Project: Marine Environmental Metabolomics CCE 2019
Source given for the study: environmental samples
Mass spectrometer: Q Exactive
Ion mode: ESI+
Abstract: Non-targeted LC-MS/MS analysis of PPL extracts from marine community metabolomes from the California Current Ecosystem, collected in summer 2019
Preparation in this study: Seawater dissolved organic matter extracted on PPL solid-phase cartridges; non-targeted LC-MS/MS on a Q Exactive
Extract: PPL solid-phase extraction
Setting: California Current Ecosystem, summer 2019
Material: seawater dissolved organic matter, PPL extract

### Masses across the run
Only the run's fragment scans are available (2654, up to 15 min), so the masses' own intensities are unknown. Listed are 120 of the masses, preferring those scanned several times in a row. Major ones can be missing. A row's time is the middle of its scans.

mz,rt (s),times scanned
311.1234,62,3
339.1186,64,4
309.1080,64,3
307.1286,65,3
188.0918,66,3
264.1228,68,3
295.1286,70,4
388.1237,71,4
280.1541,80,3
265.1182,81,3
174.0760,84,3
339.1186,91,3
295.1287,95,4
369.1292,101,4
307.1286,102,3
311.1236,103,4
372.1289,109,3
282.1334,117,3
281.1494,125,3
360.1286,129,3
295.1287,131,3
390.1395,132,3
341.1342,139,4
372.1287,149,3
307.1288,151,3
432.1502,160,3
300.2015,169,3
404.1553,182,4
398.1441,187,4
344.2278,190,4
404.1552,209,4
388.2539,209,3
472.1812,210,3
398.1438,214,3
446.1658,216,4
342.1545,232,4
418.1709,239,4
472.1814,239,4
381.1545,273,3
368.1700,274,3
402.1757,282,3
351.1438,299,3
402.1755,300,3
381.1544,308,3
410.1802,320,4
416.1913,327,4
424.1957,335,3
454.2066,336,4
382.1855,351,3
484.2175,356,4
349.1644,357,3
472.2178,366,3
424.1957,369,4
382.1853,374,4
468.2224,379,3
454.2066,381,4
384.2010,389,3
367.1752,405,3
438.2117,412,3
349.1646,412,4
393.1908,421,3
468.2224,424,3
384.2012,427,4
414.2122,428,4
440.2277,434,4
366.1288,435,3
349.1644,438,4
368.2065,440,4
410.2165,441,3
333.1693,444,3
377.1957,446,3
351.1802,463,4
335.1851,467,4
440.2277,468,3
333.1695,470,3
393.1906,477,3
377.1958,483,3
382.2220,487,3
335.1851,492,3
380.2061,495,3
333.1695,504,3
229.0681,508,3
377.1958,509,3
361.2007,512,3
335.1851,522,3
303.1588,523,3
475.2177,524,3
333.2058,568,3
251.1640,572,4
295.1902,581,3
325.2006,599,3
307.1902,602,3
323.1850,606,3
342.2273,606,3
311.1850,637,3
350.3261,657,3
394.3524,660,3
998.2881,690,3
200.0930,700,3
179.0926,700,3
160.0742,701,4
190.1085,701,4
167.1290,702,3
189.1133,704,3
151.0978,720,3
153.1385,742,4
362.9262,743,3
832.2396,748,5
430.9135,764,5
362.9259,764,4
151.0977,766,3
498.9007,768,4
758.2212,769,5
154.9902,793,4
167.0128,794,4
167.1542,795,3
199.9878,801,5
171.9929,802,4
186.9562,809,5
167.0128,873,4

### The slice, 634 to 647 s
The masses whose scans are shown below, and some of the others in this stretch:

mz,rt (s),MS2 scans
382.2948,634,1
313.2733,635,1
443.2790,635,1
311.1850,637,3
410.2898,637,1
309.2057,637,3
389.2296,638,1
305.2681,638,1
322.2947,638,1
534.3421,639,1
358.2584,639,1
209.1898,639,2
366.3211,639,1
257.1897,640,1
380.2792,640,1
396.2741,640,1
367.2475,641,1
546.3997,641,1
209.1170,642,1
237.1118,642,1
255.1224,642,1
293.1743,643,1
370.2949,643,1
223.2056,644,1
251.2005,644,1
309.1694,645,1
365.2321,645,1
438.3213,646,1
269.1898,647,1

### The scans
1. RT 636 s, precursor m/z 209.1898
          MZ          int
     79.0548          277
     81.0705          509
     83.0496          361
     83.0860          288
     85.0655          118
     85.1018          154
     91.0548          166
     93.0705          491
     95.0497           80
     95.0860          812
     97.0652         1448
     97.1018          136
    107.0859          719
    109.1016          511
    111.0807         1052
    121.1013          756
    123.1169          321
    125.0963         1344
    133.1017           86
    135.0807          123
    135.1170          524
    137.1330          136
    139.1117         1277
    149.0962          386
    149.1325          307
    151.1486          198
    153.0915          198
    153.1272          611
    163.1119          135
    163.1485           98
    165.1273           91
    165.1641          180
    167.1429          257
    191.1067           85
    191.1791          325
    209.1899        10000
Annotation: Ion formula C14H25O+; adduct and structure open.
Peak assignments:
209.1899 C14H25O+ precursor
191.1791 C14H23+ loss of H2O
167.1429 C11H19O+ loss of C3H6
165.1641 C12H21+ loss of C2H4O
165.1273 C11H17O+ loss of C3H8
163.1485 C12H19+ loss of C2H6O
153.1272 C10H17O+ loss of C4H8
151.1486 C11H19+ loss of C3H6O
149.1325 C11H17+ loss of C3H8O
139.1117 C9H15O+ loss of C5H10
137.1330 C10H17+ loss of C4H8O
135.1170 C10H15+ loss of C4H10O
125.0963 C8H13O+ loss of C6H12
123.1169 C9H15+ loss of C5H10O
121.1013 C9H13+ loss of C5H12O
111.0807 C7H11O+ loss of C7H14
109.1016 C8H13+
107.0859 C8H11+
97.1018 C7H13+
97.0652 C6H9O+
95.0860 C7H11+
95.0497 C6H7O+
93.0705 C7H9+
91.0548 C7H7+
85.1018 C6H13+
85.0655 C5H9O+
83.0860 C6H11+
83.0496 C5H7O+
81.0705 C6H9+
79.0548 C6H7+

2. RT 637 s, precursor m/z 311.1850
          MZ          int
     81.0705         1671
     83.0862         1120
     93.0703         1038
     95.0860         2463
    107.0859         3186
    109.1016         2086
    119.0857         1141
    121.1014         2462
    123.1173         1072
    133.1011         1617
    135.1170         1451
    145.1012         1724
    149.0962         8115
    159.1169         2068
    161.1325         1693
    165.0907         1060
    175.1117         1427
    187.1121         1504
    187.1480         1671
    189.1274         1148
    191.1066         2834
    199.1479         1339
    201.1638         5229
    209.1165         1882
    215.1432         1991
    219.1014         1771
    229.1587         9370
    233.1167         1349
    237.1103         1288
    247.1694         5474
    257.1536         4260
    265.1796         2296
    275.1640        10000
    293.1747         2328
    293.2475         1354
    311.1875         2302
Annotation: Ion formula C17H27O5+; adduct and structure open.
Peak assignments:
311.1875 C17H27O5+ precursor
293.1747 C17H25O4+ loss of H2O
275.1640 C17H23O3+ loss of 2 H2O
265.1796 C16H25O3+ loss of CH2O2
257.1536 C17H21O2+ loss of 3 H2O
247.1694 C16H23O2+ loss of CH2O2 + H2O
233.1167 C14H17O3+
229.1587 C16H21O+
215.1432 C15H19O+
201.1638 C15H21+
199.1479 C15H19+
191.1066 C12H15O2+
189.1274 C13H17O+
187.1480 C14H19+
175.1117 C12H15O+
165.0907 C10H13O2+
161.1325 C12H17+
159.1169 C12H15+
149.0962 C10H13O+
145.1012 C11H13+
135.1170 C10H15+
133.1011 C10H13+
123.1173 C9H15+
121.1014 C9H13+
119.0857 C9H11+
109.1016 C8H13+
107.0859 C8H11+
95.0860 C7H11+
93.0703 C7H9+
83.0862 C6H11+
81.0705 C6H9+

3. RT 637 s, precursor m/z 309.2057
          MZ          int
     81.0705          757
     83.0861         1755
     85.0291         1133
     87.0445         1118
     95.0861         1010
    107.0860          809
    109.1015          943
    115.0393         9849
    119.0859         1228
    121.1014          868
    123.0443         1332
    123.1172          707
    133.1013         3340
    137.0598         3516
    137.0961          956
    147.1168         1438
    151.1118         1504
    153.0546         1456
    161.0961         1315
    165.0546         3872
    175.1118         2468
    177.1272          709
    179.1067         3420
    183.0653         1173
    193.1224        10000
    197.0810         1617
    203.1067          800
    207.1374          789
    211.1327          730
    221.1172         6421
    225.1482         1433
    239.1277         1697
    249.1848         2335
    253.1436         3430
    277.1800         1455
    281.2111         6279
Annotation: Ion formula C18H29O4+; adduct and structure open.
Peak assignments:
281.2111 C17H29O3+ loss of CO
277.1800 C17H25O3+ loss of CH4O
253.1436 C14H21O4+ loss of C4H8
249.1848 C16H25O2+ loss of C2H4O2
239.1277 C13H19O4+ loss of C5H10
225.1482 C13H21O3+ loss of C5H8O
221.1172 C13H17O3+ loss of C5H12O
211.1327 C12H19O3+ loss of C6H10O
197.0810 C10H13O4+
193.1224 C12H17O2+
183.0653 C9H11O4+
179.1067 C11H15O2+
177.1272 C12H17O+
175.1118 C12H15O+
165.0546 C9H9O3+
161.0961 C11H13O+
153.0546 C8H9O3+
151.1118 C10H15O+
147.1168 C11H15+
137.0961 C9H13O+
137.0598 C8H9O2+
133.1013 C10H13+
123.1172 C9H15+
123.0443 C7H7O2+
121.1014 C9H13+
119.0859 C9H11+
115.0393 C5H7O3+
109.1015 C8H13+
107.0860 C8H11+
95.0861 C7H11+
87.0445 C4H7O2+
85.0291 C4H5O2+
83.0861 C6H11+
81.0705 C6H9+

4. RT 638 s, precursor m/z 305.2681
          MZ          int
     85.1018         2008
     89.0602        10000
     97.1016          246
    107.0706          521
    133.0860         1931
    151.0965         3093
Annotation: Ion formula C17H37O4+; adduct and structure open. Class: Organooxygen compounds.
Peak assignments:
151.0965 C6H15O4+
107.0706 C4H11O3+
85.1018 C6H13+

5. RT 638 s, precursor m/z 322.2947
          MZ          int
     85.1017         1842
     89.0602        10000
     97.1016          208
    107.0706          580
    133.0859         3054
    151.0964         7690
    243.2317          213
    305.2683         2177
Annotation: Tentatively 2-[2-(2-undecoxyethoxy)ethoxy]ethanol, CCCCCCCCCCCOCCOCCOCCO or a related isomer (C17H36O4, [M+NH4]+). Class: Organooxygen compounds.
Peak assignments:
305.2683 C17H37O4+ loss of NH3
151.0964 C6H15O4+
107.0706 C4H11O3+
85.1017 C6H13+

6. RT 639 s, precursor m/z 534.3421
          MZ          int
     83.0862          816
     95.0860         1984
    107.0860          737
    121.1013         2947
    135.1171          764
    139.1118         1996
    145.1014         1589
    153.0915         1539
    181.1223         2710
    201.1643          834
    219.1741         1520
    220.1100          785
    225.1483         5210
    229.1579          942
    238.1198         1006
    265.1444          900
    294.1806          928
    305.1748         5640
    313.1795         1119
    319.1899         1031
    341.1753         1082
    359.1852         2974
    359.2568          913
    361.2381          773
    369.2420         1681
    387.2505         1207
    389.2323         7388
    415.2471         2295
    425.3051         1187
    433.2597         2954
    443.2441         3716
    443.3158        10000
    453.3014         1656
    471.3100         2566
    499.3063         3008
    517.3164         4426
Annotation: C30H48NO7+; most likely C30H44O7 as [M+NH4]+. No structure assigned.
Peak assignments:
517.3164 C30H45O7+ loss of NH3
499.3063 C30H43O6+ loss of H2O + NH3
453.3014 C29H41O4+
443.3158 C28H43O4+ loss of C2H5NO3
433.2597 C25H37O6+
425.3051 C28H41O3+
389.2323 C23H33O5+
361.2381 C22H33O4+
359.1852 C21H27O5+
313.1795 C20H25O3+
305.1748 C18H25O4+
265.1444 C15H21O4+
238.1198 C13H18O4+•
225.1483 C13H21O3+
219.1741 C15H23O+
201.1643 C15H21+
181.1223 C11H17O2+
153.0915 C9H13O2+
145.1014 C11H13+
139.1118 C9H15O+
135.1171 C10H15+
121.1013 C9H13+
107.0860 C8H11+
95.0860 C7H11+
83.0862 C6H11+

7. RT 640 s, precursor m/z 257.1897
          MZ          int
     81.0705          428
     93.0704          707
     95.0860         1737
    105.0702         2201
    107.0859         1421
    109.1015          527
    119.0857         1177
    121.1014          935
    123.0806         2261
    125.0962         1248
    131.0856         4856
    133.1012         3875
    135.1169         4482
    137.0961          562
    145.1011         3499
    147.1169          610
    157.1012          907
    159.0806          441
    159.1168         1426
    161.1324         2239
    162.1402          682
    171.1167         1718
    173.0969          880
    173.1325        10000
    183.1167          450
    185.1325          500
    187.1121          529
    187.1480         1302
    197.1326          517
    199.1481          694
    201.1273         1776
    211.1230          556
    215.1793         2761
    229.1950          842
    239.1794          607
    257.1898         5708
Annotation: Ion formula C18H25O+; adduct and structure open.
Peak assignments:
257.1898 C18H25O+ precursor
239.1794 C18H23+ loss of H2O
229.1950 C17H25+ loss of CO
215.1793 C16H23+ loss of C2H2O
201.1273 C14H17O+ loss of C4H8
199.1481 C15H19+ loss of C3H6O
197.1326 C15H17+ loss of C3H8O
187.1480 C14H19+ loss of C4H6O
187.1121 C13H15O+ loss of C5H10
185.1325 C14H17+ loss of C4H8O
183.1167 C14H15+ loss of C4H10O
173.1325 C13H17+ loss of C5H8O
173.0969 C12H13O+ loss of C6H12
171.1167 C13H15+ loss of C5H10O
161.1324 C12H17+ loss of C6H8O
159.1168 C12H15+ loss of C6H10O
159.0806 C11H11O+ loss of C7H14
157.1012 C12H13+
147.1169 C11H15+
145.1011 C11H13+
137.0961 C9H13O+
135.1169 C10H15+
133.1012 C10H13+
131.0856 C10H11+
125.0962 C8H13O+
123.0806 C8H11O+
121.1014 C9H13+
119.0857 C9H11+
109.1015 C8H13+
107.0859 C8H11+
105.0702 C8H9+
95.0860 C7H11+
93.0704 C7H9+
81.0705 C6H9+

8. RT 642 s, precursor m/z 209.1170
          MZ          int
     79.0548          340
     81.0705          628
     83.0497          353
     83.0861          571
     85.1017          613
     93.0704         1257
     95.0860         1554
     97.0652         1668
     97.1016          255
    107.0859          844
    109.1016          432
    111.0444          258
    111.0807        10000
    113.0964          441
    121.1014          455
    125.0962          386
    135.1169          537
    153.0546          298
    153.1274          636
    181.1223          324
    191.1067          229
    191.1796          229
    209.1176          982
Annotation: Ion formula C12H17O3+; adduct and structure open.
Peak assignments:
209.1176 C12H17O3+ precursor
153.1274 C10H17O+ loss of C2O2
135.1169 C10H15+ loss of C2H2O3
121.1014 C9H13+ loss of C3H4O3
113.0964 C7H13O+ loss of C5H4O2
111.0807 C7H11O+ loss of C5H6O2
109.1016 C8H13+
107.0859 C8H11+
97.0652 C6H9O+
95.0860 C7H11+
93.0704 C7H9+
85.1017 C6H13+
83.0861 C6H11+
81.0705 C6H9+

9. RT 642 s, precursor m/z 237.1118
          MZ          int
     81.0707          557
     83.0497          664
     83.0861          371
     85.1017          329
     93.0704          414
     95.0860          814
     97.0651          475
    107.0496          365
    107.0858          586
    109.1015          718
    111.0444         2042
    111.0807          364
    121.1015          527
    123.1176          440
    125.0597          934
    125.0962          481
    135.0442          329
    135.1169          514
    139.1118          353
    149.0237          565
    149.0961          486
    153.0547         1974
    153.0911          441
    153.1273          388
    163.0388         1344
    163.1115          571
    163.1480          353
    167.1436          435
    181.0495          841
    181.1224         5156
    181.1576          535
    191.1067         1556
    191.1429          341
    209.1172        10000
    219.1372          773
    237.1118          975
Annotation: Ion formula C13H17O4+; adduct and structure open.
Peak assignments:
237.1118 C13H17O4+ precursor
209.1172 C12H17O3+ loss of CO
191.1067 C12H15O2+ loss of CH2O2
181.1224 C11H17O2+ loss of C2O2
181.0495 C9H9O4+ loss of C4H8
163.1115 C11H15O+ loss of C2H2O3
163.0388 C9H7O3+ loss of C4H10O
153.0911 C9H13O2+ loss of C4H4O2
153.0547 C8H9O3+ loss of C5H8O
149.0961 C10H13O+ loss of C3H4O3
149.0237 C8H5O3+ loss of C5H12O
135.1169 C10H15+
125.0962 C8H13O+
125.0597 C7H9O2+
123.1176 C9H15+
121.1015 C9H13+
111.0444 C6H7O2+
109.1015 C8H13+
107.0858 C8H11+
97.0651 C6H9O+
95.0860 C7H11+
93.0704 C7H9+
83.0497 C5H7O+
81.0707 C6H9+

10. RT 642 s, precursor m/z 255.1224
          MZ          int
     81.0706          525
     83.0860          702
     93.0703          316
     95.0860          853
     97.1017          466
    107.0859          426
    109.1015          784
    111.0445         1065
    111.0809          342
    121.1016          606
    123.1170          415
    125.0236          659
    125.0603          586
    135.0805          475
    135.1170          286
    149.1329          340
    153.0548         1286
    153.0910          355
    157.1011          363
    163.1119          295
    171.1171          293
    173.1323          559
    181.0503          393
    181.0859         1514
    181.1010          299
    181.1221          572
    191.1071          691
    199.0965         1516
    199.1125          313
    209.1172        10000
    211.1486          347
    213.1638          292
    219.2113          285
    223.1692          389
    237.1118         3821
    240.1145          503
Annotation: Ion formula C13H19O5+; adduct and structure open.
Peak assignments:
237.1118 C13H17O4+ loss of H2O
209.1172 C12H17O3+ loss of CH2O2
199.0965 C10H15O4+ loss of C3H4O
191.1071 C12H15O2+ loss of CH2O2 + H2O
181.1221 C11H17O2+ loss of C2H2O3
181.0859 C10H13O3+ loss of C3H6O2
153.0548 C8H9O3+
135.0805 C9H11O+
125.0603 C7H9O2+
125.0236 C6H5O3+
123.1170 C9H15+
121.1016 C9H13+
111.0445 C6H7O2+
109.1015 C8H13+
107.0859 C8H11+
97.1017 C7H13+
95.0860 C7H11+
83.0860 C6H11+
81.0706 C6H9+

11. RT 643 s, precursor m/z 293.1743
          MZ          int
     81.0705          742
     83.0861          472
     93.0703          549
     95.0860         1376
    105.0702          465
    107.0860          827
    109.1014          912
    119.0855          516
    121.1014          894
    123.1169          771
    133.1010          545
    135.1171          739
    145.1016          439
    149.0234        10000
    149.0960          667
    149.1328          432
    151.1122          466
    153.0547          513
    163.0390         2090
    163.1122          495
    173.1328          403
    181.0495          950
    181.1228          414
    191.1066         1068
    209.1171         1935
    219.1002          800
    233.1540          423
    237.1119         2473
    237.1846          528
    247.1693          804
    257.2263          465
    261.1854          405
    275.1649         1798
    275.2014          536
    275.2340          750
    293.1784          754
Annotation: Ion formula C17H25O4+; adduct and structure open. Class: Benzene and substituted derivatives.
Peak assignments:
293.1784 C17H25O4+ precursor
275.1649 C17H23O3+ loss of H2O
247.1693 C16H23O2+ loss of CH2O2
237.1846 C15H25O2+ loss of C2O2
237.1119 C13H17O4+ loss of C4H8
233.1540 C15H21O2+ loss of C2H4O2
209.1171 C12H17O3+ loss of C5H8O
191.1066 C12H15O2+
181.1228 C11H17O2+
181.0495 C9H9O4+
173.1328 C13H17+
163.1122 C11H15O+
163.0390 C9H7O3+
153.0547 C8H9O3+
151.1122 C10H15O+
149.1328 C11H17+
149.0960 C10H13O+
149.0234 C8H5O3+
145.1016 C11H13+
135.1171 C10H15+
133.1010 C10H13+
123.1169 C9H15+
121.1014 C9H13+
119.0855 C9H11+
109.1014 C8H13+
107.0860 C8H11+
105.0702 C8H9+
95.0860 C7H11+
93.0703 C7H9+
83.0861 C6H11+
81.0705 C6H9+

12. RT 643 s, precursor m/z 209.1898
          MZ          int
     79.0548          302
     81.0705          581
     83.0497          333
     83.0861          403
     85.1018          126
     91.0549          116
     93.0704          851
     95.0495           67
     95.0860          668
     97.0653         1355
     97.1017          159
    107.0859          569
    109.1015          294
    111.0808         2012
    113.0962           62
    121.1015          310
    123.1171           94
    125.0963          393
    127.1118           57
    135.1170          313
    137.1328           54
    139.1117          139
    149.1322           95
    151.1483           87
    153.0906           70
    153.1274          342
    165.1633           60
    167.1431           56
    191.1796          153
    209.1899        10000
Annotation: Ion formula C14H25O+; adduct and structure open.
Peak assignments:
209.1899 C14H25O+ precursor
191.1796 C14H23+ loss of H2O
153.1274 C10H17O+ loss of C4H8
151.1483 C11H19+ loss of C3H6O
149.1322 C11H17+ loss of C3H8O
139.1117 C9H15O+ loss of C5H10
135.1170 C10H15+ loss of C4H10O
125.0963 C8H13O+ loss of C6H12
123.1171 C9H15+ loss of C5H10O
121.1015 C9H13+ loss of C5H12O
111.0808 C7H11O+ loss of C7H14
109.1015 C8H13+
107.0859 C8H11+
97.1017 C7H13+
97.0653 C6H9O+
95.0860 C7H11+
93.0704 C7H9+
91.0549 C7H7+
85.1018 C6H13+
83.0861 C6H11+
83.0497 C5H7O+
81.0705 C6H9+
79.0548 C6H7+

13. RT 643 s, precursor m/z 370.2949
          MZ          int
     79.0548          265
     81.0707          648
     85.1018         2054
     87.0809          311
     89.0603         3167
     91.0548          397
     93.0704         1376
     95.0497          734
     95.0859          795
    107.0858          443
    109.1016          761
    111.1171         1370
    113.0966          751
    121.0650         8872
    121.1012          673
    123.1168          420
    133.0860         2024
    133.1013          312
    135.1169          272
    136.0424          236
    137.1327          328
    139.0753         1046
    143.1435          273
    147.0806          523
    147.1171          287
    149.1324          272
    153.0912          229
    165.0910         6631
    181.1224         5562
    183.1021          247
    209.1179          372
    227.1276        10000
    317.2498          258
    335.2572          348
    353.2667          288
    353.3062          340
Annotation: C21H40NO4+; most likely C21H36O4 as [M+NH4]+. No structure assigned.
Peak assignments:
227.1276 C12H19O4+
181.1224 C11H17O2+
165.0910 C10H13O2+
147.0806 C10H11O+
139.0753 C8H11O2+
123.1168 C9H15+
121.1012 C9H13+
121.0650 C8H9O+
113.0966 C7H13O+
111.1171 C8H15+
109.1016 C8H13+
107.0858 C8H11+
95.0859 C7H11+
95.0497 C6H7O+
93.0704 C7H9+
85.1018 C6H13+
81.0707 C6H9+
Chance of each structure for C21H36O4 [M+NH4]+:
CCCCCCC(C)(C)c1ccc(OCCOCCOCCO)cc1 (0.29)
none of these (0.71)

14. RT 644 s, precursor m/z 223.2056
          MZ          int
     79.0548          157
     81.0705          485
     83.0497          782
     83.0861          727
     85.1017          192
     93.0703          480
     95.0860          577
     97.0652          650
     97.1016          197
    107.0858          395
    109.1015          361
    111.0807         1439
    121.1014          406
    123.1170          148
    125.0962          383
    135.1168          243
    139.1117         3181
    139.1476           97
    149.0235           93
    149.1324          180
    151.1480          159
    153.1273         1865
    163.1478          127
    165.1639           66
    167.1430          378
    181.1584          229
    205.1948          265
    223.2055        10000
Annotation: Ion formula C15H27O+; adduct and structure open.
Peak assignments:
223.2055 C15H27O+ precursor
205.1948 C15H25+ loss of H2O
181.1584 C12H21O+ loss of C3H6
167.1430 C11H19O+ loss of C4H8
163.1478 C12H19+ loss of C3H8O
153.1273 C10H17O+ loss of C5H10
151.1480 C11H19+ loss of C4H8O
149.1324 C11H17+ loss of C4H10O
139.1117 C9H15O+ loss of C6H12
135.1168 C10H15+ loss of C5H12O
125.0962 C8H13O+ loss of C7H14
123.1170 C9H15+
121.1014 C9H13+
111.0807 C7H11O+
109.1015 C8H13+
107.0858 C8H11+
97.1016 C7H13+
97.0652 C6H9O+
95.0860 C7H11+
93.0703 C7H9+
85.1017 C6H13+
83.0861 C6H11+
83.0497 C5H7O+
81.0705 C6H9+
79.0548 C6H7+

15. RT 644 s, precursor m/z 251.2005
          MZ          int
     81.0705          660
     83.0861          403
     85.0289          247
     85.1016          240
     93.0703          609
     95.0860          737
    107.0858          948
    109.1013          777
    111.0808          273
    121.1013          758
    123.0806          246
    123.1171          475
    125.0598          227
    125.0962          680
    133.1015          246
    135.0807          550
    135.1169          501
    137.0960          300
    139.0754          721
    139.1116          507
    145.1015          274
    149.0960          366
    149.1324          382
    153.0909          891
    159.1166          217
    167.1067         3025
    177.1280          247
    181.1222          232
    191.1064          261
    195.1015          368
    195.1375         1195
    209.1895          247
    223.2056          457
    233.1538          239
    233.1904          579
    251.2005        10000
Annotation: Ion formula C16H27O2+; adduct and structure open.
Peak assignments:
251.2005 C16H27O2+ precursor
233.1904 C16H25O+ loss of H2O
223.2056 C15H27O+ loss of CO
209.1895 C14H25O+ loss of C2H2O
195.1375 C12H19O2+ loss of C4H8
181.1222 C11H17O2+ loss of C5H10
177.1280 C12H17O+ loss of C4H10O
167.1067 C10H15O2+ loss of C6H12
153.0909 C9H13O2+ loss of C7H14
149.1324 C11H17+
149.0960 C10H13O+
139.1116 C9H15O+
139.0754 C8H11O2+
137.0960 C9H13O+
135.1169 C10H15+
135.0807 C9H11O+
133.1015 C10H13+
125.0962 C8H13O+
125.0598 C7H9O2+
123.1171 C9H15+
123.0806 C8H11O+
121.1013 C9H13+
111.0808 C7H11O+
109.1013 C8H13+
107.0858 C8H11+
95.0860 C7H11+
93.0703 C7H9+
85.1016 C6H13+
85.0289 C4H5O2+
83.0861 C6H11+
81.0705 C6H9+

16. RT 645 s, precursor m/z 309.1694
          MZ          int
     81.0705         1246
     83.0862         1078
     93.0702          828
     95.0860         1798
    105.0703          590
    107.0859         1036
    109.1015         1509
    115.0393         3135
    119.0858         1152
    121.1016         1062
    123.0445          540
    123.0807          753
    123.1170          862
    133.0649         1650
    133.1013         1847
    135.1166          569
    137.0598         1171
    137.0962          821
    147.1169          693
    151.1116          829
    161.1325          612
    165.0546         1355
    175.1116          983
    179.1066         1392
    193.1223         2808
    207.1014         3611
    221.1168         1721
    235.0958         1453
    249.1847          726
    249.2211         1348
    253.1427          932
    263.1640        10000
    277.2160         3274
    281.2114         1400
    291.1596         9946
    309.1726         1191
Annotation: Ion formula C17H25O5+; adduct and structure open.
Peak assignments:
309.1726 C17H25O5+ precursor
291.1596 C17H23O4+ loss of H2O
263.1640 C16H23O3+ loss of CH2O2
221.1168 C13H17O3+ loss of C4H8O2
207.1014 C12H15O3+
193.1223 C12H17O2+
179.1066 C11H15O2+
175.1116 C12H15O+
165.0546 C9H9O3+
161.1325 C12H17+
151.1116 C10H15O+
147.1169 C11H15+
137.0962 C9H13O+
137.0598 C8H9O2+
135.1166 C10H15+
133.1013 C10H13+
133.0649 C9H9O+
123.1170 C9H15+
123.0807 C8H11O+
123.0445 C7H7O2+
121.1016 C9H13+
119.0858 C9H11+
115.0393 C5H7O3+
109.1015 C8H13+
107.0859 C8H11+
105.0703 C8H9+
95.0860 C7H11+
93.0702 C7H9+
83.0862 C6H11+
81.0705 C6H9+

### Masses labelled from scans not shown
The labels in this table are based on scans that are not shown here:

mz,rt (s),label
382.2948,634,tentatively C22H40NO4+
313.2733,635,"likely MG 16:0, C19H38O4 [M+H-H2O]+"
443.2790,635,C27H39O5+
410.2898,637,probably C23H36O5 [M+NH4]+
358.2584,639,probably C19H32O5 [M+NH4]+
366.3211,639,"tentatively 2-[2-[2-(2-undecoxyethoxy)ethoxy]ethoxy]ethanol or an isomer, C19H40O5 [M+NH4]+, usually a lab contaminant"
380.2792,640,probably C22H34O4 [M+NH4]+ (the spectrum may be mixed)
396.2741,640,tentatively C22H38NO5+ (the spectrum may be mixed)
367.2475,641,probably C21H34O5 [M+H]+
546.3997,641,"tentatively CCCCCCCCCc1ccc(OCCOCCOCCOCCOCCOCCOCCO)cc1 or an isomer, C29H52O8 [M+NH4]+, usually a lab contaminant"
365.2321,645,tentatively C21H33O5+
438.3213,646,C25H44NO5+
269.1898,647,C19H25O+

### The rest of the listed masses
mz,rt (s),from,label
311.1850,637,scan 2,C17H27O5+
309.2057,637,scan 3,C18H29O4+
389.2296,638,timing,probably [M+Na]+ of the molecule that gives 367.2475 (C21H34O5)
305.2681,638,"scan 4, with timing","probably [M+H]+ of the molecule that gives 322.2947 (tentatively 2-[2-(2-undecoxyethoxy)ethoxy]ethanol or an isomer), usually a lab contaminant"
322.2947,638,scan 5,"tentatively 2-[2-(2-undecoxyethoxy)ethoxy]ethanol or an isomer, C17H36O4 [M+NH4]+, usually a lab contaminant"
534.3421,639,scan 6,probably C30H44O7 [M+NH4]+
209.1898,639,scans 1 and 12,C14H25O+
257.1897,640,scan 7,C18H25O+
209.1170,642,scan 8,C12H17O3+
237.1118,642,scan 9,C13H17O4+
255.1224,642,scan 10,C13H19O5+
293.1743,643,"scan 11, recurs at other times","C17H25O4+ (perhaps background, or a peak's tail)"
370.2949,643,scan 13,probably C21H36O4 [M+NH4]+
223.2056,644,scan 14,C15H27O+
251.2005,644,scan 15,C16H27O2+
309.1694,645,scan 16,C17H25O5+

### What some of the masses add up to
- At 638 s, 2 masses probably come from one molecule, tentatively 2-[2-(2-undecoxyethoxy)ethoxy]ethanol or an isomer (C17H36O4), usually a lab contaminant: 322.2947 [M+NH4]+ and 305.2681 [M+H]+.
- At 641 s, 2 masses probably come from one molecule, C21H34O5: 367.2475 [M+H]+ and 389.2296 [M+Na]+.